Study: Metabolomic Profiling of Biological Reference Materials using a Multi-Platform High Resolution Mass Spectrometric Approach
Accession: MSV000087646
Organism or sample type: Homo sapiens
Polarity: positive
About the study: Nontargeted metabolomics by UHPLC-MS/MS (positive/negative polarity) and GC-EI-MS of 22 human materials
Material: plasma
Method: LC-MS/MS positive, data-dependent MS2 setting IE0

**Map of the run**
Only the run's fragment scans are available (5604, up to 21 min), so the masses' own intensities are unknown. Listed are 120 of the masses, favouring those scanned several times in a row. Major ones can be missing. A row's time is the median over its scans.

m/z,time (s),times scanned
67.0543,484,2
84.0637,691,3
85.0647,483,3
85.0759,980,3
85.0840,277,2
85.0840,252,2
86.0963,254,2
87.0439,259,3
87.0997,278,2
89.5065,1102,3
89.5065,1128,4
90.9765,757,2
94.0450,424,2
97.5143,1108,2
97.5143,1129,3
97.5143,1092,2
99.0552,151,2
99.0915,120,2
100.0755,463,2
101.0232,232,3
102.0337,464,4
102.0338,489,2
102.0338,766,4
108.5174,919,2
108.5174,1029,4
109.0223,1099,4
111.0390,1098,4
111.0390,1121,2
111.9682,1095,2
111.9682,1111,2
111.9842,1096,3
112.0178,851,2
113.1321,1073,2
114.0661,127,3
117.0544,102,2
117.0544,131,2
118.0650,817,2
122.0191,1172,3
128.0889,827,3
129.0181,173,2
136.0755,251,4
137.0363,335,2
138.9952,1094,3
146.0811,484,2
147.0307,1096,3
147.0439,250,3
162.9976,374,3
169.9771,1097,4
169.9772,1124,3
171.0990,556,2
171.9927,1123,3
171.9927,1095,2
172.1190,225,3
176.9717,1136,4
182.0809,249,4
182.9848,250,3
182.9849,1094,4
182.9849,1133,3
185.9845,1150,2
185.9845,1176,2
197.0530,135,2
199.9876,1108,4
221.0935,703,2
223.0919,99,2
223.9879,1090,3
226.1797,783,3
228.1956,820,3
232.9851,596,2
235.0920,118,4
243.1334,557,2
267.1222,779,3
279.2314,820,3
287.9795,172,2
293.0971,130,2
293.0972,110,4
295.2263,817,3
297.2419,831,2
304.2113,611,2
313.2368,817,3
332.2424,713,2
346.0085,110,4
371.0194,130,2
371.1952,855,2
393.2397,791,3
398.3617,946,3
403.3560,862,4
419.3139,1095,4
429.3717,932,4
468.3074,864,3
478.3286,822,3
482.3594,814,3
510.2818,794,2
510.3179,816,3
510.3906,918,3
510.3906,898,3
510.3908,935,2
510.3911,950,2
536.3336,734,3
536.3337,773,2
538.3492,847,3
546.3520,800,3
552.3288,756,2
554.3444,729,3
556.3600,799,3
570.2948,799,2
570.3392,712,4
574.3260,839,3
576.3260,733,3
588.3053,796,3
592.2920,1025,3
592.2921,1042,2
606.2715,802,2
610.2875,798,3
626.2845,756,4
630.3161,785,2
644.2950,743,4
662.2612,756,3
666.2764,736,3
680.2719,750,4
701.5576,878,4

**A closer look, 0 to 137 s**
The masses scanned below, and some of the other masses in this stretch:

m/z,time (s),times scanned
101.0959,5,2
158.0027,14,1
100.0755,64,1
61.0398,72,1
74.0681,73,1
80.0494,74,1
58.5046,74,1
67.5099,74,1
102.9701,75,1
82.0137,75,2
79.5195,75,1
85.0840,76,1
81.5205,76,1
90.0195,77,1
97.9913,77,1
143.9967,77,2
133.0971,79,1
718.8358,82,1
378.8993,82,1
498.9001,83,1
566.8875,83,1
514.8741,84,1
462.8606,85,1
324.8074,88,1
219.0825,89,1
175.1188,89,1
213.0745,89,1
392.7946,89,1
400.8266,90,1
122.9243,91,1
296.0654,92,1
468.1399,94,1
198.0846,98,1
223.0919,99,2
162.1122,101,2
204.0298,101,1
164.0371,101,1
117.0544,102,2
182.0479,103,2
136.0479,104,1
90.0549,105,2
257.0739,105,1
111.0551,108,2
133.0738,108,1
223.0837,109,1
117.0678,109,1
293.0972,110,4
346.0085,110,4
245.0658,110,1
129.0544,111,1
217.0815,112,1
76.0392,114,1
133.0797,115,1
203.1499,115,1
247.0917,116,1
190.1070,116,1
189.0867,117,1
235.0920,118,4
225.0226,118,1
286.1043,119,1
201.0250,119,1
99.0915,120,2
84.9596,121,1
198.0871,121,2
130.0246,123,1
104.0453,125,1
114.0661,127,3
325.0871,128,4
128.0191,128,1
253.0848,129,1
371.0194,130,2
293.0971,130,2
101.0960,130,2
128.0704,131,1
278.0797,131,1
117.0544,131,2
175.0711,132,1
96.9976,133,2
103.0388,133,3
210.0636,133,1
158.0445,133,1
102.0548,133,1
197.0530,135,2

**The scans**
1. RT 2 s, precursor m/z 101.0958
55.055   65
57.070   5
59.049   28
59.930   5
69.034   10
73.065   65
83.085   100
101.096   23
C6H13O+; most likely C6H12O as [M+H]+. No structure assigned. (p = 0.79).
Fragment ions:
55.055: C4H7+ loss of C2H6O
57.070: C4H9+ loss of C2H4O
59.049: C3H7O+ loss of C3H6
73.065: C4H9O+ loss of C2H4
83.085: C6H11+ loss of H2O
101.096: precursor

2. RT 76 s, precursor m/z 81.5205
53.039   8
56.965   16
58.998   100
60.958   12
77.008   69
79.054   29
Unassigned.

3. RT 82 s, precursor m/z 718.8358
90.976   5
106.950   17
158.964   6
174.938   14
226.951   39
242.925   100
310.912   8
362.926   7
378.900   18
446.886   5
Reads as salt cluster ion (C10H10O20Na10K+). (p = 0.83)

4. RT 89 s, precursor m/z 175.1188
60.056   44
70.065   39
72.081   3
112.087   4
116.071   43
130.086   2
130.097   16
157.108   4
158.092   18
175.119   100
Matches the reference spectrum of Arginine. Formula C6H14N4O2, ion [M+H]+, structure N=C(N)NCCCC(N)C(=O)O. (Organic acids and derivatives > Carboxylic acids and derivatives).
Fragment ions:
70.065: C4H8N+
72.081: C4H10N+
112.087: C5H10N3+ loss of CH5NO2
116.071: C5H10NO2+ loss of CH5N3
130.097: C5H12N3O+ loss of CH3NO
157.108: C6H13N4O+ loss of H2O
158.092: C6H12N3O2+ loss of NH3
175.119: precursor

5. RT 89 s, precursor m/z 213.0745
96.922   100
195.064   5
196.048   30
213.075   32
Elutes with scan 4, and together they fit one molecule, C6H14N4O2, as [M+H]+ there and [M+K]+ here. That would make the ion C6H14KN4O2+.

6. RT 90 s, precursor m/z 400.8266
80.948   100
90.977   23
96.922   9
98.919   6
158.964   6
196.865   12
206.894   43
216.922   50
Likely inorganic or metal-containing ion. (p = 0.80)

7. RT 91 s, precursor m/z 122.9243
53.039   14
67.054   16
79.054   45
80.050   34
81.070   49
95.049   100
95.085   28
Not annotated.

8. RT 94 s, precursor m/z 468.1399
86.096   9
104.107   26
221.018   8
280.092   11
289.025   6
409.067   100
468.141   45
Mass differences fit C3H9N to 409.067. By mass alone: 104.107 C5H14NO+, 86.096 C5H12N+.

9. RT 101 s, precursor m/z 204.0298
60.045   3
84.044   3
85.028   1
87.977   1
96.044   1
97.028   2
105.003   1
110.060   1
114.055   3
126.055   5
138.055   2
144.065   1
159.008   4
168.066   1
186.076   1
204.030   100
C5H11NNaO4S+; most likely C5H11NO4S as [M+Na]+. No structure assigned. This ion alone may not settle the call. (p = 0.86).
Fragment ions:
60.045: C2H6NO+
84.044: C4H6NO+
85.028: C4H5O2+
96.044: C5H6NO+
97.028: C5H5O2+
114.055: C5H8NO2+
159.008: C4H8NaO3S+ loss of CH3NO
204.030: precursor

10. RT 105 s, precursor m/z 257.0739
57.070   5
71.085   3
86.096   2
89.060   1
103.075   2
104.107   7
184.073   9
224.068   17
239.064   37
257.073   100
Tentatively Ethylenediaminetriacetic acid, O=C(O)CNCCN(CC(=O)O)CC(=O)O (C8H14N2O6, [M+Na]+). This ion alone may not settle the call. (p = 0.66).
Fragment ions:
57.070: C4H9+
71.085: C5H11+
86.096: C5H12N+
89.060: C4H9O2+
103.075: C5H11O2+
104.107: C5H14NO+
239.064: C8H12N2NaO5+ loss of H2O
257.073: precursor

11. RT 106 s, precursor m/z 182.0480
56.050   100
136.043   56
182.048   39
Comes out with scan 9, and the two masses fit one molecule, C5H11NO4S, as [M+Na]+ there and [M+H]+ here. [M+H]+ of C5H11NO4S; probably methionine sulfone, CS(=O)(=O)CCC(N)C(=O)O or a near isomer. (p = 0.72).
Fragment ions:
56.050: C3H6N+
136.043: C4H10NO2S+ loss of CH2O2
182.048: precursor
Structure candidates for C5H11NO4S [M+H]+, most likely first:
methionine sulfone, CS(=O)(=O)CCC(N)C(=O)O 0.47
not listed 0.53

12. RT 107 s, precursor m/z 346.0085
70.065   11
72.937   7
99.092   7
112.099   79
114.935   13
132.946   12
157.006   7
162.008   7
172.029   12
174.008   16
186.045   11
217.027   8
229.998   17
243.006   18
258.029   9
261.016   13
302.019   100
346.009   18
Reads as iron adduct ion (FeC10H14N2O8+). A better scan would help confirm this. (p = 0.70)

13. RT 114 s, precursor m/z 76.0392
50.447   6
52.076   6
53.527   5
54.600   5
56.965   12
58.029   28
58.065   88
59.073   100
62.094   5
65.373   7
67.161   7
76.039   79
Ion formula C2H6NO2+; adduct and structure open. Much of the strong signal is not assigned to this ion.

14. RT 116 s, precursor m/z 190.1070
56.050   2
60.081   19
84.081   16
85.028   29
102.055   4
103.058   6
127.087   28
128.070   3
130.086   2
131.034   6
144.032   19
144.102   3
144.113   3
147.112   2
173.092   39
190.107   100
Ion formula C8H16NO4+; adduct and structure open.

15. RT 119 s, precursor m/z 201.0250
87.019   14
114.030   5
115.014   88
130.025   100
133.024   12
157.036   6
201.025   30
C5H5N4O5+; most likely C5H4N4O5 as [M+H]+. No structure assigned. (p = 0.87).
Fragment ions:
87.019: C2H3N2O2+
114.030: C3H4N3O2+ loss of C2HNO3
115.014: C3H3N2O3+ loss of C2H2N2O2
130.025: C3H4N3O3+ loss of C2HNO2
133.024: C3H5N2O4+ loss of C2N2O
157.036: C4H5N4O3+ loss of CO2
201.025: precursor

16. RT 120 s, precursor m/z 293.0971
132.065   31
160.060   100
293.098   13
Putatively EDTA (C10H16N2O8, [M+H]+): O=C(O)CN(CCN(CC(=O)O)CC(=O)O)CC(=O)O.
Fragment ions:
132.065: C5H10NO3+
160.060: C6H10NO4+
293.098: precursor

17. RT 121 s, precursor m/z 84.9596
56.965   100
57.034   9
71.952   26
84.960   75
Mass differences fit CO to 56.965.

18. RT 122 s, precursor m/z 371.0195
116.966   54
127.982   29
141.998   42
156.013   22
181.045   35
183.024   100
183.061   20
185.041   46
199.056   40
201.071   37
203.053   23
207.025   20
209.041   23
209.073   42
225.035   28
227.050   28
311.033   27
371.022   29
Unassigned.

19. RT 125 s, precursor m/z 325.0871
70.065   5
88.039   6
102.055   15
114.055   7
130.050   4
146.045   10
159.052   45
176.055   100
C10H17N2O10+; most likely C10H16N2O10 as [M+H]+. No structure assigned. (p = 0.77). Likely class: Carboxylic acids and derivatives.
Fragment ions:
70.065: C4H8N+
88.039: C3H6NO2+
102.055: C4H8NO2+
114.055: C5H8NO2+
130.050: C5H8NO3+
146.045: C5H8NO4+
176.055: C6H10NO5+
Structure candidates for C10H16N2O10 [M+H]+, most likely first:
N,N,N',N'-tetrakis(carboxymethyl)ethane-1,2-diamine oxide, O=C(O)C[N+]([O-])(CC[N+]([O-])(CC(=O)O)CC(=O)O)CC(=O)O 0.50
O=C(O)CN(CC(=O)O)OCCON(CC(=O)O)CC(=O)O 0.03
not listed 0.47

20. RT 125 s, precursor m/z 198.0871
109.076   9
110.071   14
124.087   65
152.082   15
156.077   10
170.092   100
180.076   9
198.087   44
Ion formula C8H12N3O3+; adduct and structure open. (p = 1.00). Likely class: Carboxylic acids and derivatives.
Fragment ions:
109.076: C6H9N2+ loss of C2H3NO3
110.071: C5H8N3+ loss of C3H4O3
124.087: C6H10N3+ loss of C2H2O3
152.082: C7H10N3O+ loss of CH2O2
156.077: C6H10N3O2+ loss of C2H2O
170.092: C7H12N3O2+ loss of CO
180.076: C8H10N3O2+ loss of H2O
198.087: precursor

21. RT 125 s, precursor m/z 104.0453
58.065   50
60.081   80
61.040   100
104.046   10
Ion formula C2H6N3O2+; adduct and structure open.

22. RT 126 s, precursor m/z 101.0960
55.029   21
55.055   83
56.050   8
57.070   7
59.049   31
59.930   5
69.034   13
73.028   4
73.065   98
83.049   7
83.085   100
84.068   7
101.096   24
C6H13O+; most likely C6H12O as [M+H]+. No structure assigned. (p = 0.78).
Fragment ions:
55.055: C4H7+ loss of C2H6O
57.070: C4H9+ loss of C2H4O
59.049: C3H7O+ loss of C3H6
73.065: C4H9O+ loss of C2H4
83.085: C6H11+ loss of H2O
101.096: precursor

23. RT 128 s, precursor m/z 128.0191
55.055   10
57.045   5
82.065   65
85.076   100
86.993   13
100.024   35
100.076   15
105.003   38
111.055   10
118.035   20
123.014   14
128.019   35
Reads as magnesium adduct ion (MgC3H6NO3+). A better scan would help confirm this. (p = 0.85)

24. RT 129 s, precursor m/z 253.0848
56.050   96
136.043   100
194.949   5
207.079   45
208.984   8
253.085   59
[M+H]+ of C8H16N2O5S; probably 2-[(2-amino-4-methylsulfonylbutanoyl)amino]propanoic acid, CC(NC(=O)C(N)CCS(C)(=O)=O)C(=O)O or a near isomer. (p = 0.82). Likely class: Carboxylic acids and derivatives.
Fragment ions:
56.050: C3H6N+
136.043: C4H10NO2S+
207.079: C7H15N2O3S+ loss of CH2O2
253.085: precursor

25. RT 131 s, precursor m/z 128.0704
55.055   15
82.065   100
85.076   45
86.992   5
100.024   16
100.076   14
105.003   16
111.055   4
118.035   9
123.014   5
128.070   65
Ion formula C6H10NO2+; adduct and structure open. (p = 0.99). Likely class: Carboxylic acids and derivatives.
Fragment ions:
55.055: C4H7+ loss of C2H3NO2
82.065: C5H8N+ loss of CH2O2
100.076: C5H10NO+ loss of CO
128.070: precursor

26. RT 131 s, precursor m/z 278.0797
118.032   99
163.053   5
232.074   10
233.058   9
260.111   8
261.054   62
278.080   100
C9H16N3O5S+; most likely C9H15N3O5S as [M+H]+. No structure assigned. (p = 0.87).
Fragment ions:
118.032: C4H8NOS+
163.053: C5H11N2O2S+
232.074: C8H14N3O3S+ loss of CH2O2
233.058: C8H13N2O4S+ loss of CH3NO
261.054: C9H13N2O5S+ loss of NH3
278.080: precursor
Structure candidates for C9H15N3O5S [M+H]+, most likely first:
NC(=O)CC(NC(=O)C1C[S+]([O-])CCN1)C(=O)O (in silico) 0.11
not listed 0.89

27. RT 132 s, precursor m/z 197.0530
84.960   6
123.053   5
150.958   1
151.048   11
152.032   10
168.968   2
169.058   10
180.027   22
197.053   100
C6H10N2NaO4+; most likely C6H10N2O4 as [M+Na]+. No structure assigned. (p = 0.99).
Fragment ions:
123.053: C4H8N2NaO+ loss of C2H2O3
151.048: C5H8N2NaO2+ loss of CH2O2
152.032: C5H7NNaO3+ loss of CH3NO
169.058: C5H10N2NaO3+ loss of CO
180.027: C6H7NNaO4+ loss of NH3
197.053: precursor
Structure candidates for C6H10N2O4 [M+Na]+, most likely first:
5-amino-2-formamido-5-oxopentanoic acid, NC(=O)CCC(NC=O)C(=O)O (in silico) 0.20
4,4-diformamidobutanoic acid, O=CNC(CCC(=O)O)NC=O 0.04
not listed 0.76

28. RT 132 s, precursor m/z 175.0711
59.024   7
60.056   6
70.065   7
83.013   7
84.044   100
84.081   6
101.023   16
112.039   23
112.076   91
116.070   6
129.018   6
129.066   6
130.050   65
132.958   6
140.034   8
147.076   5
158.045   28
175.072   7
Appears at about the same time as scan 27, and the two masses fit one molecule, C6H10N2O4, as [M+Na]+ there and [M+H]+ here. The ion is then C6H11N2O4+.
Fragment ions:
70.065: C4H8N+
83.013: C4H3O2+ loss of C2H8N2O2
84.044: C4H6NO+ loss of C2H5NO3
84.081: C5H10N+ loss of CHNO4
101.023: C4H5O3+ loss of C2H6N2O
112.039: C5H6NO2+ loss of CH5NO2
116.070: C5H10NO2+ loss of CHNO2
129.018: C5H5O4+ loss of CH6N2
129.066: C5H9N2O2+ loss of CH2O2
130.050: C5H8NO3+ loss of CH3NO
140.034: C6H6NO3+ loss of H2O + NH3
147.076: C5H11N2O3+ loss of CO
158.045: C6H8NO4+ loss of NH3
175.072: precursor
Structure candidates for C6H10N2O4 [M+H]+, most likely first:
2-amino-5-formamido-5-oxopentanoic acid, NC(CCC(=O)NC=O)C(=O)O 0.04
Formylisoglutamine, NC(=O)C(CCC(=O)O)NC=O 0.04
5-amino-2-formamido-5-oxopentanoic acid, NC(=O)CCC(NC=O)C(=O)O (in silico) 0.04
not listed 0.88

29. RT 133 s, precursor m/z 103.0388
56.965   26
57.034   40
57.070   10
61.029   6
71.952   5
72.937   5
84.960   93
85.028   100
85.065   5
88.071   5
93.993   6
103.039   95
C4H7O3+; most likely C4H6O3 as [M+H]+. No structure assigned. (p = 0.99).
Fragment ions:
57.034: C3H5O+ loss of CH2O2
61.029: C2H5O2+ loss of C2H2O
85.028: C4H5O2+ loss of H2O
103.039: precursor
Structure candidates for C4H6O3 [M+H]+, most likely first:
Acetoacetic acid, CC(=O)CC(=O)O 0.09
O=C1CC(O)CO1 0.06
3,4-dihydroxybut-3-en-2-one, CC(=O)C(O)=CO 0.05
not listed 0.80

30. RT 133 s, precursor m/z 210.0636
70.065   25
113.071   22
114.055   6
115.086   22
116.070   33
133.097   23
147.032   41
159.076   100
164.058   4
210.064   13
C6H13ClN3O3+; most likely C6H12ClN3O3 as [M+H]+. No structure assigned. (p = 0.96). Likely class: Carboxylic acids and derivatives.
Fragment ions:
70.065: C4H8N+
113.071: C5H9N2O+ loss of CH4ClNO2
114.055: C5H8NO2+ loss of CH5ClN2O
115.086: C5H11N2O+ loss of CH2ClNO2
116.070: C5H10NO2+ loss of CH3ClN2O
133.097: C5H13N2O2+ loss of CClNO
147.032: C5H8ClN2O+ loss of CH5NO2
159.076: C6H11N2O3+ loss of H2ClN
164.058: C5H11ClN3O+ loss of CH2O2
210.064: precursor
Structure candidates for C6H12ClN3O3 [M+H]+, most likely first:
NC(CCCNC(=O)NCl)C(=O)O (in silico) 0.23
not listed 0.77

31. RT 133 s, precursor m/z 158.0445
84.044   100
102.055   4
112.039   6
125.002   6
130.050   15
Ion formula C6H8NO4+; adduct and structure open. (p = 0.93).
Fragment ions:
84.044: C4H6NO+ loss of C2H2O3
102.055: C4H8NO2+ loss of C2O2
112.039: C5H6NO2+ loss of CH2O2
130.050: C5H8NO3+ loss of CO

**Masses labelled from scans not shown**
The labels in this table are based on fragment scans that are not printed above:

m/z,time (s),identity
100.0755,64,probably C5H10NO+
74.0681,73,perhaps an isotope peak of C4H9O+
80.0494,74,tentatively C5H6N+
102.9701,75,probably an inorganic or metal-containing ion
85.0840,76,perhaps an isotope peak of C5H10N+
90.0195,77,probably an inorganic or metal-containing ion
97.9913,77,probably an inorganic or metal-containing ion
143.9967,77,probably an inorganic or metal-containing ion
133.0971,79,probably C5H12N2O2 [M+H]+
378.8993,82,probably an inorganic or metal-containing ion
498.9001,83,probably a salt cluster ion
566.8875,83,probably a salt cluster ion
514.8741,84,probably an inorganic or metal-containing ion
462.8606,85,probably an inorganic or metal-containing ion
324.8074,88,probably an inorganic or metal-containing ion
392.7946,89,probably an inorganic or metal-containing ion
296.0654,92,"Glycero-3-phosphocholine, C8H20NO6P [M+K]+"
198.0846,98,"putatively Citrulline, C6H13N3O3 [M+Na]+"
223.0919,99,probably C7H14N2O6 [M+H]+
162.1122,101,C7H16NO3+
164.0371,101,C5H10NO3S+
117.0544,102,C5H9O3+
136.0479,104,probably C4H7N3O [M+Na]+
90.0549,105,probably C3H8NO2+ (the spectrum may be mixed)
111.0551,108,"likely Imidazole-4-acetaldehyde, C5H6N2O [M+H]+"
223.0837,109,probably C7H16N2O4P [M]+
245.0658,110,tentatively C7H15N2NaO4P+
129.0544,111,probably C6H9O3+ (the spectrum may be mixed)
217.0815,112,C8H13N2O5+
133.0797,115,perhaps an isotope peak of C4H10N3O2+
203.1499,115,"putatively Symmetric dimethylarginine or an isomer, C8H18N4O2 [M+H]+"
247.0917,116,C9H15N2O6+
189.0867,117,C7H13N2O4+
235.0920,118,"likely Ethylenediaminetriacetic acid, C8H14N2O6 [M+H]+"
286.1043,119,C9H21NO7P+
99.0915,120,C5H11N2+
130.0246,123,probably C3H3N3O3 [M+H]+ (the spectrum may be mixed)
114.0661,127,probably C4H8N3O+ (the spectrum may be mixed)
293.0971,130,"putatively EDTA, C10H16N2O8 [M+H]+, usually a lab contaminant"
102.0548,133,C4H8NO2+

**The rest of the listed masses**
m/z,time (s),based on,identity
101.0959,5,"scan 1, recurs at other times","probably C6H12O [M+H]+ (perhaps background, or a peak's tail)"
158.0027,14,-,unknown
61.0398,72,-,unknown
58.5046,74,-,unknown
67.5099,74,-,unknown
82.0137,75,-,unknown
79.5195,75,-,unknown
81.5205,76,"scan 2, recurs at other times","unknown (perhaps background, or a peak's tail)"
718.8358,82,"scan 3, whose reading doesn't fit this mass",unknown
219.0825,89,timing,probably [M+2Na-H]+ of the molecule that gives 175.1188 (putatively Arginine)
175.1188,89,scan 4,"putatively Arginine, C6H14N4O2 [M+H]+"
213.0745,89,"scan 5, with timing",probably [M+K]+ of the molecule that gives 175.1188 (putatively Arginine)
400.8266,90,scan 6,probably an inorganic or metal-containing ion
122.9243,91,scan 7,unknown
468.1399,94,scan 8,unknown
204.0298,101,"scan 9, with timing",probably [M+Na]+ of the molecule that gives 182.0479 (likely methionine sulfone or an isomer)
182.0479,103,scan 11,"likely methionine sulfone or an isomer, C5H11NO4S [M+H]+"
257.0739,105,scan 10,"tentatively Ethylenediaminetriacetic acid, C8H14N2O6 [M+Na]+"
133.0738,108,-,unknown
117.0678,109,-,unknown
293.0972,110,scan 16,"putatively EDTA, C10H16N2O8 [M+H]+, usually a lab contaminant"
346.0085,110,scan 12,probably an iron adduct ion
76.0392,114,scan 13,probably C2H6NO2+ (the spectrum may be mixed)
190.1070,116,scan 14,probably C8H16NO4+
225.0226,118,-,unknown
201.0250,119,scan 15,probably C5H4N4O5 [M+H]+
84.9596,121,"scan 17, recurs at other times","unknown (perhaps background, or a peak's tail)"
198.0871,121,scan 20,C8H12N3O3+
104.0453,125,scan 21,probably C2H6N3O2+
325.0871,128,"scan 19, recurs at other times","probably C10H16N2O10 [M+H]+ (perhaps background, or a peak's tail)"
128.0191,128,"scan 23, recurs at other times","probably a magnesium adduct ion (perhaps background, or a peak's tail)"
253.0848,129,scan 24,"likely 2-[(2-amino-4-methylsulfonylbutanoyl)amino]propanoic acid or an isomer, C8H16N2O5S [M+H]+"
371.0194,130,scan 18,unknown
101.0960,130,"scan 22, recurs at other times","probably C6H12O [M+H]+ (perhaps background, or a peak's tail)"
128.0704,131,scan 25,C6H10NO2+
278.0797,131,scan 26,probably C9H15N3O5S [M+H]+
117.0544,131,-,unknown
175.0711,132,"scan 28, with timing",probably [M+H]+ of the molecule that gives 197.0530 (C6H10N2O4)
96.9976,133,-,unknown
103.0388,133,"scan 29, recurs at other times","probably C4H6O3 [M+H]+ (perhaps background, or a peak's tail)"
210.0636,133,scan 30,probably C6H12ClN3O3 [M+H]+
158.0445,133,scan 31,C6H8NO4+
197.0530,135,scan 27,probably C6H10N2O4 [M+Na]+

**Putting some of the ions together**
- At 89 s, 3 masses probably come from one molecule, putatively Arginine (C6H14N4O2): 175.1188 [M+H]+, 213.0745 [M+K]+ and 219.0825 [M+2Na-H]+.
- At 103 s, 2 masses probably come from one molecule, likely methionine sulfone or an isomer (C5H11NO4S): 182.0479 [M+H]+ and 204.0298 [M+Na]+.
- At 135 s, 2 masses probably come from one molecule, C6H10N2O4: 197.0530 [M+Na]+ and 175.0711 [M+H]+.